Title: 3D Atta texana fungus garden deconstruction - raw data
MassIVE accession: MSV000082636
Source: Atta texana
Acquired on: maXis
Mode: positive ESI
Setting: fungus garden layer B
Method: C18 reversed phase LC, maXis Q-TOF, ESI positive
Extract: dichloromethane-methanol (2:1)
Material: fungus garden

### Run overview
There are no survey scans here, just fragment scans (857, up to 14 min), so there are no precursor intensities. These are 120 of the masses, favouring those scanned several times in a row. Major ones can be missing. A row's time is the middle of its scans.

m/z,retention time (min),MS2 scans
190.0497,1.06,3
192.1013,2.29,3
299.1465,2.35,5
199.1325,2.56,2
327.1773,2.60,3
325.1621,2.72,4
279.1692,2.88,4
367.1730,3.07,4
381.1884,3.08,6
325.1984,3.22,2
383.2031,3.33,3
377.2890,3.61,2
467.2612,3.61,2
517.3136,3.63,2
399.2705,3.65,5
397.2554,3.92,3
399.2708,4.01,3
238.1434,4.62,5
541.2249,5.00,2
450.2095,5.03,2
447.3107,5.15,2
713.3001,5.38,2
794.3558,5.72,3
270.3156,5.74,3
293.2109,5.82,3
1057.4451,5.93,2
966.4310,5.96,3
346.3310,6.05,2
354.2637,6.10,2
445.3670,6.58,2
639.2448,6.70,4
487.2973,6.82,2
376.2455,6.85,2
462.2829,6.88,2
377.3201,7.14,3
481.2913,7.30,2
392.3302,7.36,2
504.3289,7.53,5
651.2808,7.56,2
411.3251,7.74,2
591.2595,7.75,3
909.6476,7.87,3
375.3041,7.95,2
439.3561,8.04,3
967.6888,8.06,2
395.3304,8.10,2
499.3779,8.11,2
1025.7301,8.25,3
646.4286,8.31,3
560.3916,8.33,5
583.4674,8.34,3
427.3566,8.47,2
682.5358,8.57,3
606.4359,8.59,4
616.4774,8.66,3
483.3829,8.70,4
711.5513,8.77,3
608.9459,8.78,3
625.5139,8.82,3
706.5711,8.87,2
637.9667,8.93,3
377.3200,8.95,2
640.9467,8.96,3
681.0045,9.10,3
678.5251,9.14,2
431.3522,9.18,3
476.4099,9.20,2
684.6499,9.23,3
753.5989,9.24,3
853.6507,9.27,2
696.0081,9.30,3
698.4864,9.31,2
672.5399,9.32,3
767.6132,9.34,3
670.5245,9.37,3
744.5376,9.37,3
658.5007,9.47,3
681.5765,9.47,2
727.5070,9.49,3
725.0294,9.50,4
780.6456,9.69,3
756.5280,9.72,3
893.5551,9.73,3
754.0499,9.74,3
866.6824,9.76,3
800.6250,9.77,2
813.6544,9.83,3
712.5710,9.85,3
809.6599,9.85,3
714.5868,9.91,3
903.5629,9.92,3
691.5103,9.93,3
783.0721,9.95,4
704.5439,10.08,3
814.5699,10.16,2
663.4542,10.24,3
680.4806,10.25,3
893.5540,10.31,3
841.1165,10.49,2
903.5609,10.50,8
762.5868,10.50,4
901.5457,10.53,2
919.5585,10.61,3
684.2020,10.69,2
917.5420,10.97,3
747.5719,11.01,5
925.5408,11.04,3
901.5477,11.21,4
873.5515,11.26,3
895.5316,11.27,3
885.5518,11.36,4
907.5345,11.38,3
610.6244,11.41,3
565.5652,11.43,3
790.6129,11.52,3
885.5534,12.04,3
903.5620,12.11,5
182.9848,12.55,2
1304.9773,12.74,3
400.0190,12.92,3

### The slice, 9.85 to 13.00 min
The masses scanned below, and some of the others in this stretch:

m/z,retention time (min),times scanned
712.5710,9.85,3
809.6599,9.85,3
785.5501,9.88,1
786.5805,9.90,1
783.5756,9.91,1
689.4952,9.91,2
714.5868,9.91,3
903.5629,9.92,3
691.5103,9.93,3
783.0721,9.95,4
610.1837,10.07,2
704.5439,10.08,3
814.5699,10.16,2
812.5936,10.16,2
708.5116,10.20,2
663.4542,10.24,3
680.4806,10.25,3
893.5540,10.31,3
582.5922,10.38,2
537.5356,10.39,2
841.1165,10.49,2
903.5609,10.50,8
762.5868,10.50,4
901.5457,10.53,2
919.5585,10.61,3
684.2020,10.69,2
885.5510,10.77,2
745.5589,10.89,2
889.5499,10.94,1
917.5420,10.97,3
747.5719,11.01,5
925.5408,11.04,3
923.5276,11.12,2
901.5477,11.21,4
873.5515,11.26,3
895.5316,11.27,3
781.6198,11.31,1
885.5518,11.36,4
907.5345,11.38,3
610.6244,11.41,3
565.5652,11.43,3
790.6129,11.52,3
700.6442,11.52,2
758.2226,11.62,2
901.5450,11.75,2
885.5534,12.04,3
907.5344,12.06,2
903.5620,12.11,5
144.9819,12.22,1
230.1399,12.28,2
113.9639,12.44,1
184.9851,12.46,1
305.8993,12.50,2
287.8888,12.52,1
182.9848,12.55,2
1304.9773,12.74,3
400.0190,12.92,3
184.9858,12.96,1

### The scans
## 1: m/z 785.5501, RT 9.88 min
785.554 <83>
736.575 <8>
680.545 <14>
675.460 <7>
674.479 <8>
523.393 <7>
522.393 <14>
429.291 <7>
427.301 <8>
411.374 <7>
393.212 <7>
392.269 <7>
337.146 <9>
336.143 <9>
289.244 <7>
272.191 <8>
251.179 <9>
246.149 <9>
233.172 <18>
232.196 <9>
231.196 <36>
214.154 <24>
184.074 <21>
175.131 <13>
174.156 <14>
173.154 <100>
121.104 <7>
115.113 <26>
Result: By mass alone: 173.154 C10H21O2+, 115.113 C7H15O+.

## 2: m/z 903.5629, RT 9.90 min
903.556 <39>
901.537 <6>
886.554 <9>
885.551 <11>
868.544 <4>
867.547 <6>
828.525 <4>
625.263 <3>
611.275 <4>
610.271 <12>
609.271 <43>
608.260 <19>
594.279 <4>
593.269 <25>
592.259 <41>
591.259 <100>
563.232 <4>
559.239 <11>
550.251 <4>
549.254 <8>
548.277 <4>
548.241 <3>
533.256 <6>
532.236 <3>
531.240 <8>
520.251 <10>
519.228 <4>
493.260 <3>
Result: C55H75N4O7+; most likely C55H74N4O7 as [M+H]+. No structure assigned. (p = 0.87).
Peak formulas, by exact mass: 903.556 = C55H75N4O7+ (precursor); 885.551 = C55H73N4O6+; 609.271 = C35H37N4O6+; 608.260 = C35H36N4O6+•; 592.259 = C36H36N2O6+•; 591.259 = C35H35N4O5+; 533.256 = C33H33N4O3+; 519.228 = C33H31N2O4+

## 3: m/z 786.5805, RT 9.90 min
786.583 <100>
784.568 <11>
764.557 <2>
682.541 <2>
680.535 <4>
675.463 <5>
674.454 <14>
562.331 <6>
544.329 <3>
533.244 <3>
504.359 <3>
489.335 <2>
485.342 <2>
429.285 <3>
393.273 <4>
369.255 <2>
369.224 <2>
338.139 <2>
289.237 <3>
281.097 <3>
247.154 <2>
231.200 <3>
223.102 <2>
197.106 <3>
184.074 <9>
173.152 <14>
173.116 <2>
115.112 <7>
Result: By mass alone: 115.112 C7H15O+.

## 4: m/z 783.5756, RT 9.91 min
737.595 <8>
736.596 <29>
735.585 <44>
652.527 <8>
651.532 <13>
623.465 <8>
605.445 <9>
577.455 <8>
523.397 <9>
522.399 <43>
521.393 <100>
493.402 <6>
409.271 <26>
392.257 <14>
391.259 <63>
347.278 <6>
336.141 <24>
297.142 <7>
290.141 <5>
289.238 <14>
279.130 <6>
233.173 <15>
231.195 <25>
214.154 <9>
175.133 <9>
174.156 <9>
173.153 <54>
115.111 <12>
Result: Precursor loses C5H8O4 to 651.532.

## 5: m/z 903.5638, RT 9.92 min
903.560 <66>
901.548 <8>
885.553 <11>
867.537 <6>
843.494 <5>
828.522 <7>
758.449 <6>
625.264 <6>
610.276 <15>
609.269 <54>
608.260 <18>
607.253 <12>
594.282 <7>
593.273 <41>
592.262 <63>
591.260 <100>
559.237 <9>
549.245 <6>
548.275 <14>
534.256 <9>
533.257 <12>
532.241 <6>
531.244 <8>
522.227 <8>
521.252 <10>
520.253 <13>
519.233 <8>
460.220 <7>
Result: C55H75N4O7+; most likely C55H74N4O7 as [M+H]+. No structure assigned. (p = 0.86). Likely class: Tetrapyrroles and derivatives.
Peak formulas, by exact mass: 903.560 = C55H75N4O7+ (precursor); 885.553 = C55H73N4O6+; 867.537 = C55H71N4O5+; 843.494 = C53H67N2O7+; 828.522 = C54H70NO6+; 758.449 = C48H60N3O5+; 625.264 = C35H37N4O7+; 610.276 = C35H38N4O6+•; 609.269 = C35H37N4O6+; 608.260 = C35H36N4O6+•; 607.253 = C35H35N4O6+; 594.282 = C37H40NO6+; 593.273 = C35H37N4O5+; 591.260 = C35H35N4O5+; 559.237 = C34H31N4O4+; 548.275 = C31H38N3O6+; 533.257 = C33H33N4O3+; 522.227 = C33H32NO5+

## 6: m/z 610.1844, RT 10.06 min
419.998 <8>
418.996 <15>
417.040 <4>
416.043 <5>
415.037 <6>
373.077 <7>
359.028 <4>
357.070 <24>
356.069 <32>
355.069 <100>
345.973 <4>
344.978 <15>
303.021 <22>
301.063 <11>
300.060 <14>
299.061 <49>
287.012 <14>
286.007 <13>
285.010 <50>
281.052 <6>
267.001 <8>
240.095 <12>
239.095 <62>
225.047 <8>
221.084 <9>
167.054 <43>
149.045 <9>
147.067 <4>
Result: Reads as siloxane background ion. This scan alone may not settle the call. (p = 0.93)

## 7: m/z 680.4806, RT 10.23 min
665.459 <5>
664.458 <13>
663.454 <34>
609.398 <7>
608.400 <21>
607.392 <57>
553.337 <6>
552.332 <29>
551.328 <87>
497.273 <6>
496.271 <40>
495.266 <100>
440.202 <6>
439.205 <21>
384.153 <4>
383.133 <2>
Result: Likely Tris(2,4-di-tert-butylphenyl)phosphate, CC(C)(C)c1ccc(OP(=O)(Oc2ccc(C(C)(C)C)cc2C(C)(C)C)Oc2ccc(C(C)(C)C)cc2C(C)(C)C)c(C(C)(C)C)c1 (C42H63O4P, [M+NH4]+). (p = 0.80). Likely class: Organic phosphoric acids and derivatives.
Chance of each structure for C42H63O4P [M+NH4]+: 0.80 Tris(2,4-di-tert-butylphenyl)phosphate, CC(C)(C)c1ccc(OP(=O)(Oc2ccc(C(C)(C)C)cc2C(C)(C)C)Oc2ccc(C(C)(C)C)cc2C(C)(C)C)c(C(C)(C)C)c1; 0.20 none of these
Peak formulas, by exact mass: 663.454 = C42H64O4P+; 608.400 = C38H57O4P+•; 607.392 = C38H56O4P+; 551.328 = C34H48O4P+; 495.266 = C30H40O4P+; 439.205 = C26H32O4P+

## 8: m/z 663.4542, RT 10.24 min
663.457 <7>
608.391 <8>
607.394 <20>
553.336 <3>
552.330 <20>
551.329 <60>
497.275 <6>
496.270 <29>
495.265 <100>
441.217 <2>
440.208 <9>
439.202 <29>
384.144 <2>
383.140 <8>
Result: Appears at about the same time as scan 7, and together they fit one molecule, C42H63O4P, as [M+NH4]+ there and [M+H]+ here. Putatively Tris(2,4-di-tert-butylphenyl)phosphate (C42H63O4P, [M+H]+): CC(C)(C)c1ccc(OP(=O)(Oc2ccc(C(C)(C)C)cc2C(C)(C)C)Oc2ccc(C(C)(C)C)cc2C(C)(C)C)c(C(C)(C)C)c1.
Peak formulas, by exact mass: 663.457 = C42H64O4P+ (precursor); 607.394 = C38H56O4P+; 551.329 = C34H48O4P+; 495.265 = C30H40O4P+; 439.202 = C26H32O4P+; 383.140 = C22H24O4P+

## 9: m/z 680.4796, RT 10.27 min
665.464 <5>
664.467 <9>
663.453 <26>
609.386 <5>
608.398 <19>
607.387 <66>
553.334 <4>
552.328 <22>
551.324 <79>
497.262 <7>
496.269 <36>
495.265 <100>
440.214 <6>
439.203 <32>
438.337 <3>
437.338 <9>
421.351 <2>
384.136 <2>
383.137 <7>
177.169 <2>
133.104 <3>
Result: Likely Tris(2,4-di-tert-butylphenyl)phosphate, CC(C)(C)c1ccc(OP(=O)(Oc2ccc(C(C)(C)C)cc2C(C)(C)C)Oc2ccc(C(C)(C)C)cc2C(C)(C)C)c(C(C)(C)C)c1 (C42H63O4P, [M+NH4]+).

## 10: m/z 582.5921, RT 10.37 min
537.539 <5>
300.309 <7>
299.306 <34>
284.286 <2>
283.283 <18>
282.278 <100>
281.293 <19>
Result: [M+NH4]+ of C36H72N2O2; probably N-[2-(hexadecanoylamino)ethyl]octadecanamide, CCCCCCCCCCCCCCCCCC(=O)NCCNC(=O)CCCCCCCCCCCCCCC or a near isomer. (p = 0.71).
Peak formulas, by exact mass: 299.306 = C18H39N2O+; 282.278 = C18H36NO+

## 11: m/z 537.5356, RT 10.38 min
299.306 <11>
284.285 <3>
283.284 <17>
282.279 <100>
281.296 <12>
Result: Tentatively N-[2-(hexadecanoylamino)ethyl]hexadecanamide, CCCCCCCCCCCCCCCC(=O)NCCNC(=O)CCCCCCCCCCCCCCC or a related isomer (C34H68N2O2, [M+H]+). (p = 0.68). Likely class: Fatty Acyls.
Peak formulas, by exact mass: 299.306 = C18H39N2O+; 282.279 = C18H36NO+; 281.296 = C18H37N2+

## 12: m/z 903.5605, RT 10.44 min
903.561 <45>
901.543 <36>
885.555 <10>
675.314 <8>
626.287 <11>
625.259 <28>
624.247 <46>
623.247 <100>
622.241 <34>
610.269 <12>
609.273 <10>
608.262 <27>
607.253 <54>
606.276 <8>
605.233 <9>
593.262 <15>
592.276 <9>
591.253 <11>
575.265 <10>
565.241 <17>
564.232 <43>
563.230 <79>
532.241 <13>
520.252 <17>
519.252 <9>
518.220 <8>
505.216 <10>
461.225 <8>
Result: C55H75N4O7+; most likely C55H74N4O7 as [M+H]+. No structure assigned. (p = 0.79). Likely class: Tetrapyrroles and derivatives.
Chance of each structure for C55H74N4O7 [M+H]+: 0.07 CCC1=C(C)C2=NC1=CC1=C(C)C3=C(O)C(O)(C(=O)OC)C(=C4NC(=CC5=NC(=C2)C(C(C)=O)=C5C)C(C)C4CCC(=O)OCC=C(C)CCCC(C)CCCC(C)CCCC(C)C)C3=N1; 0.06 C=Cc1c(C)c2cc3nc(c4c5nc(cc6[nH]c(cc1[nH]2)c(C)c6CC)C(C)=C5C(=O)OC4(O)C(=O)OC)C(CCC(=O)OCC=C(C)CCCC(C)CCCC(C)CCCC(C)C)C3C; 0.87 none of these
Peak formulas, by exact mass: 903.561 = C55H75N4O7+ (precursor); 885.555 = C55H73N4O6+; 675.314 = C40H43N4O6+; 626.287 = C36H40N3O7+; 623.247 = C35H35N4O7+; 622.241 = C35H34N4O7+•; 610.269 = C36H38N2O7+•; 609.273 = C35H37N4O6+; 608.262 = C37H38NO7+; 607.253 = C35H35N4O6+; 593.262 = C36H37N2O6+; 575.265 = C35H35N4O4+; 563.230 = C33H31N4O5+; 519.252 = C35H35O4+

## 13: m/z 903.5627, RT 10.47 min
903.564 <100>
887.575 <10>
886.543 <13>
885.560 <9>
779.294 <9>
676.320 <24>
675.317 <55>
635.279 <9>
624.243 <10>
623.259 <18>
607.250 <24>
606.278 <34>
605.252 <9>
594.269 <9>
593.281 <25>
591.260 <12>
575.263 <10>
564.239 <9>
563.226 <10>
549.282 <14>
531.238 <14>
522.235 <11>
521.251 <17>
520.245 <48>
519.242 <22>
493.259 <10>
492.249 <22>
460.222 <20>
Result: C55H75N4O7+; most likely C55H74N4O7 as [M+H]+. No structure assigned. This scan alone may not settle the call. (p = 0.77).
Peak formulas, by exact mass: 903.564 = C55H75N4O7+ (precursor); 675.317 = C40H43N4O6+; 623.259 = C36H37N3O7+•; 605.252 = C38H37O7+; 594.269 = C36H38N2O6+•; 591.260 = C35H35N4O5+; 575.263 = C35H35N4O4+; 564.239 = C35H34NO6+; 563.226 = C33H31N4O5+; 549.282 = C33H41O7+; 522.235 = C29H34N2O7+•; 520.245 = C29H34N3O6+; 519.242 = C32H31N4O3+; 492.249 = C28H34N3O5+; 460.222 = C27H30N3O4+

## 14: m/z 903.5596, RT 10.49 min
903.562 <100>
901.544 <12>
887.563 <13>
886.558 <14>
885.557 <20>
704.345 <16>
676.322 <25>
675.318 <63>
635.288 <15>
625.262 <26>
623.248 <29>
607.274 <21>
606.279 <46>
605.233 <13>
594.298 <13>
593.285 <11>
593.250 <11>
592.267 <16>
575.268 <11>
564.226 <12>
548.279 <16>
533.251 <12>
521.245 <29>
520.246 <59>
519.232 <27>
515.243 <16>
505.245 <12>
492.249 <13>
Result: C55H75N4O7+; most likely C55H74N4O7 as [M+H]+. No structure assigned. (p = 0.75).
Peak formulas, by exact mass: 903.562 = C55H75N4O7+ (precursor); 886.558 = C55H74N4O6+•; 704.345 = C43H48N2O7+•; 675.318 = C40H43N4O6+; 635.288 = C37H39N4O6+; 623.248 = C35H35N4O7+; 594.298 = C36H40N3O5+; 593.250 = C35H35N3O6+•; 592.267 = C37H38NO6+; 575.268 = C37H37NO5+•; 564.226 = C34H32N2O6+•; 548.279 = C36H38NO4+; 533.251 = C32H37O7+; 521.245 = C33H33N2O4+; 505.245 = C28H33N4O5+; 492.249 = C28H34N3O5+

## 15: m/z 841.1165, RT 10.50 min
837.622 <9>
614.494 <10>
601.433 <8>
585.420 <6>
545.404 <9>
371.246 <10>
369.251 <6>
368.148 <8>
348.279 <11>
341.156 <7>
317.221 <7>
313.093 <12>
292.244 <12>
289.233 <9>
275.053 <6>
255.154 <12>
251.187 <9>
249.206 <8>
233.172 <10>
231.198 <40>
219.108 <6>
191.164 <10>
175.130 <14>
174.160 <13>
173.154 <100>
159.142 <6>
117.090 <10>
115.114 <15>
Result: By mass alone: 174.160 C8H20N3O+, 173.154 C10H21O2+.

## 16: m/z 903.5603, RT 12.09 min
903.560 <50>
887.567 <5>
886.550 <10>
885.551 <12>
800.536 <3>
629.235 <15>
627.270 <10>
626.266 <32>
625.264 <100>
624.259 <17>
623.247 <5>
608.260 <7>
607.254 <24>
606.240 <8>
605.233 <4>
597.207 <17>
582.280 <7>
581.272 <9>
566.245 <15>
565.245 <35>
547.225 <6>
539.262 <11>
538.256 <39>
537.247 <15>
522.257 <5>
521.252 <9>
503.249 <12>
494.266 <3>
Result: Best ion formula, uncertain: C55H75N4O7+. Another ion of the same compound would help confirm this. (p = 0.58).
Peak formulas, by exact mass: 903.560 = C55H75N4O7+ (precursor); 885.551 = C55H73N4O6+; 625.264 = C35H37N4O7+; 624.259 = C35H36N4O7+•; 623.247 = C35H35N4O7+; 607.254 = C35H35N4O6+; 565.245 = C33H33N4O5+; 547.225 = C34H31N2O5+; 522.257 = C29H36N3O6+; 503.249 = C25H35N4O7+

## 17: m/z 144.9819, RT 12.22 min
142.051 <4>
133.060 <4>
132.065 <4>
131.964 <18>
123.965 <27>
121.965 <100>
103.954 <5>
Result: Reads as inorganic or metal-containing ion. (p = 0.80)

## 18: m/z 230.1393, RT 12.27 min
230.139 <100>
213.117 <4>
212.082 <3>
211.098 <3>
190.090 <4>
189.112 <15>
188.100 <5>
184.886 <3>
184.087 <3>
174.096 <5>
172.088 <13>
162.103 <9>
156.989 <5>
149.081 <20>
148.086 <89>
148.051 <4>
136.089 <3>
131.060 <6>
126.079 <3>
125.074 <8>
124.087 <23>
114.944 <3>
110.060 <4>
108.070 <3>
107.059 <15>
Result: Composition C12H16N5+; not identified further. This scan alone may not settle the call.

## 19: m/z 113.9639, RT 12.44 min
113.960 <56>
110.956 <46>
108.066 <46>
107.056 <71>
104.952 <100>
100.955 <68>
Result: Reads as inorganic or metal-containing ion. This scan alone may not settle the call. (p = 0.78)

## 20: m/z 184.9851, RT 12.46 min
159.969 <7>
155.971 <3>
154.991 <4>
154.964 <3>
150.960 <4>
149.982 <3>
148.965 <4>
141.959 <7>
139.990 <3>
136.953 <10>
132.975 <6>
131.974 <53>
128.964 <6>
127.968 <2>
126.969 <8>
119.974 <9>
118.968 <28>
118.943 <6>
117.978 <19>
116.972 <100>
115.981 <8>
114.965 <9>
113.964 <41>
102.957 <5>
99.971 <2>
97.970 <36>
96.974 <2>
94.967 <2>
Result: Reads as inorganic or metal-containing ion. (p = 0.80)

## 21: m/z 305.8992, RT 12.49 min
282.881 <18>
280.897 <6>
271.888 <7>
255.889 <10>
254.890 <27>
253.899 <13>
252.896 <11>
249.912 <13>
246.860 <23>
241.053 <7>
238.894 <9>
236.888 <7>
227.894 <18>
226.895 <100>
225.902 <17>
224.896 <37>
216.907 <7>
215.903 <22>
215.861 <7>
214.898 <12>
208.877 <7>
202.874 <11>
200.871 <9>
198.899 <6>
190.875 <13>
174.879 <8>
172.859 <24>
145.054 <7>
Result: Reads as inorganic or metal-containing ion. (p = 0.65)

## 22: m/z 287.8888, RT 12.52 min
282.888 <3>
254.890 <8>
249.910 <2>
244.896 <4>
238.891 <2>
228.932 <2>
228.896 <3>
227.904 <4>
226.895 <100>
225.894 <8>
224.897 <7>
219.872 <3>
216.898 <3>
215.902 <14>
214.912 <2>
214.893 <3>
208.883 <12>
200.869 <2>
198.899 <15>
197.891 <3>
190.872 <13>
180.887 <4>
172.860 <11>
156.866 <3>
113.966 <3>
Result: Reads as inorganic or metal-containing ion. (p = 0.80)

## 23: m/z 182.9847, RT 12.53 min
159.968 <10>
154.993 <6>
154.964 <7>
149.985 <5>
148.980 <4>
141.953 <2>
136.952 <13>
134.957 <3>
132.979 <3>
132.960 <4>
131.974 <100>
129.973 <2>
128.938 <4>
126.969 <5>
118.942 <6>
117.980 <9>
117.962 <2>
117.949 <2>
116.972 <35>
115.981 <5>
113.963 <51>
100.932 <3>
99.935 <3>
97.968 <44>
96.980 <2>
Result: Reads as inorganic or metal-containing ion. (p = 0.80)

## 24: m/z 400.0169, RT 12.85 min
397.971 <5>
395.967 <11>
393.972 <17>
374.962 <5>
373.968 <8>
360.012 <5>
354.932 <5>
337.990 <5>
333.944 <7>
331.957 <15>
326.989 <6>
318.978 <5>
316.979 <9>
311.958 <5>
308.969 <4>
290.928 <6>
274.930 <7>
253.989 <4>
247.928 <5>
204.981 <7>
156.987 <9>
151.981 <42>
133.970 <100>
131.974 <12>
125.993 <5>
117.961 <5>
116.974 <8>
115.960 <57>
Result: Reads as inorganic or metal-containing ion. (p = 0.80)

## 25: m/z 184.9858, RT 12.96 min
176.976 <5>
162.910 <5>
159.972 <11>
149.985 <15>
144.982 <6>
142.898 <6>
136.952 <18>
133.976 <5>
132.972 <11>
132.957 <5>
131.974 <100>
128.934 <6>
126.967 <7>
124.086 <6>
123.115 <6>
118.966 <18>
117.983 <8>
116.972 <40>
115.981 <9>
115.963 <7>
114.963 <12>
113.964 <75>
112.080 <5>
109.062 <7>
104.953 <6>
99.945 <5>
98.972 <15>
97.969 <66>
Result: Reads as inorganic or metal-containing ion. (p = 0.80)

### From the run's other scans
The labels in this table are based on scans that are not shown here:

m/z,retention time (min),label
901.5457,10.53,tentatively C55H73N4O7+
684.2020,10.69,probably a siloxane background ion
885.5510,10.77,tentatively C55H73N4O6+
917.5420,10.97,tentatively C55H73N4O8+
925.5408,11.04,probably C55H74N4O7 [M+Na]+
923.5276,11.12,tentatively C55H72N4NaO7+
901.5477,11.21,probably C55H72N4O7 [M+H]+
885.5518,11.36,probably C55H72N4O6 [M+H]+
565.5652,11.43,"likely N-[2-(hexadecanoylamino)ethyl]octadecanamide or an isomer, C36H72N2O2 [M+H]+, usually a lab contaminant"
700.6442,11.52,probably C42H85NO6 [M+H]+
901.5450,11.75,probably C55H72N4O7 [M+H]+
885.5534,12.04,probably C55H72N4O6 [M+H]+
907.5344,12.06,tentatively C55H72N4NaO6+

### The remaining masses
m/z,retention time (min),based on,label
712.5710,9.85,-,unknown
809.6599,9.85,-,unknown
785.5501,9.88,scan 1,unknown
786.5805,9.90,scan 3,unknown
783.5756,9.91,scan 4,unknown
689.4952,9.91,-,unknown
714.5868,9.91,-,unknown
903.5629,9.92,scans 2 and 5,probably C55H74N4O7 [M+H]+
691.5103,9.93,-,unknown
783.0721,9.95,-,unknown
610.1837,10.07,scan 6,probably a siloxane background ion
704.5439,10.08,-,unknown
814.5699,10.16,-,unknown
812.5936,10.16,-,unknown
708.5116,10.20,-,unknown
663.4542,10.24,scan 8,"putatively Tris(2,4-di-tert-butylphenyl)phosphate, C42H63O4P [M+H]+, usually a lab contaminant"
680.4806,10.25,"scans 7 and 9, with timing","probably [M+NH4]+ of the molecule that gives 663.4542 (putatively Tris(2,4-di-tert-butylphenyl)phosphate), usually a lab contaminant"
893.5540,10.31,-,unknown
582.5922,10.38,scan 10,"likely N-[2-(hexadecanoylamino)ethyl]octadecanamide or an isomer, C36H72N2O2 [M+NH4]+, usually a lab contaminant"
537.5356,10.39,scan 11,"tentatively N-[2-(hexadecanoylamino)ethyl]hexadecanamide or an isomer, C34H68N2O2 [M+H]+, usually a lab contaminant"
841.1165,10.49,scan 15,unknown
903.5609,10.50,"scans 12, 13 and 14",probably C55H74N4O7 [M+H]+
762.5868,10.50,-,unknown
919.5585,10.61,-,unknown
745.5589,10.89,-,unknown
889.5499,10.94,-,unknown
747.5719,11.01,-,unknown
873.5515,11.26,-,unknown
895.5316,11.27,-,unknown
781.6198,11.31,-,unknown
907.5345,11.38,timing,probably [M+Na]+ of the molecule that gives 885.5518 (C55H72N4O6)
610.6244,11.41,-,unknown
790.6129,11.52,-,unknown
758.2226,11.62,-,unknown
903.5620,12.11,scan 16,tentatively C55H75N4O7+
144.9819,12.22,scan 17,probably an inorganic or metal-containing ion
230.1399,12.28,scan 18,probably C12H16N5+
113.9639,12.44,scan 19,probably an inorganic or metal-containing ion
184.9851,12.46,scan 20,probably an inorganic or metal-containing ion
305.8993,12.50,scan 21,probably an inorganic or metal-containing ion
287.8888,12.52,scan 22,probably an inorganic or metal-containing ion
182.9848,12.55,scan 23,probably an inorganic or metal-containing ion
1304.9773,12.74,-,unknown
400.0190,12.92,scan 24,probably an inorganic or metal-containing ion
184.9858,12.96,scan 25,probably an inorganic or metal-containing ion

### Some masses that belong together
- At 10.24 min, 2 masses probably come from one molecule, putatively Tris(2,4-di-tert-butylphenyl)phosphate (C42H63O4P), usually a lab contaminant: 663.4542 [M+H]+ and 680.4806 [M+NH4]+.
- At 11.36 min, 2 masses probably come from one molecule, C55H72N4O6: 885.5518 [M+H]+ and 907.5345 [M+Na]+.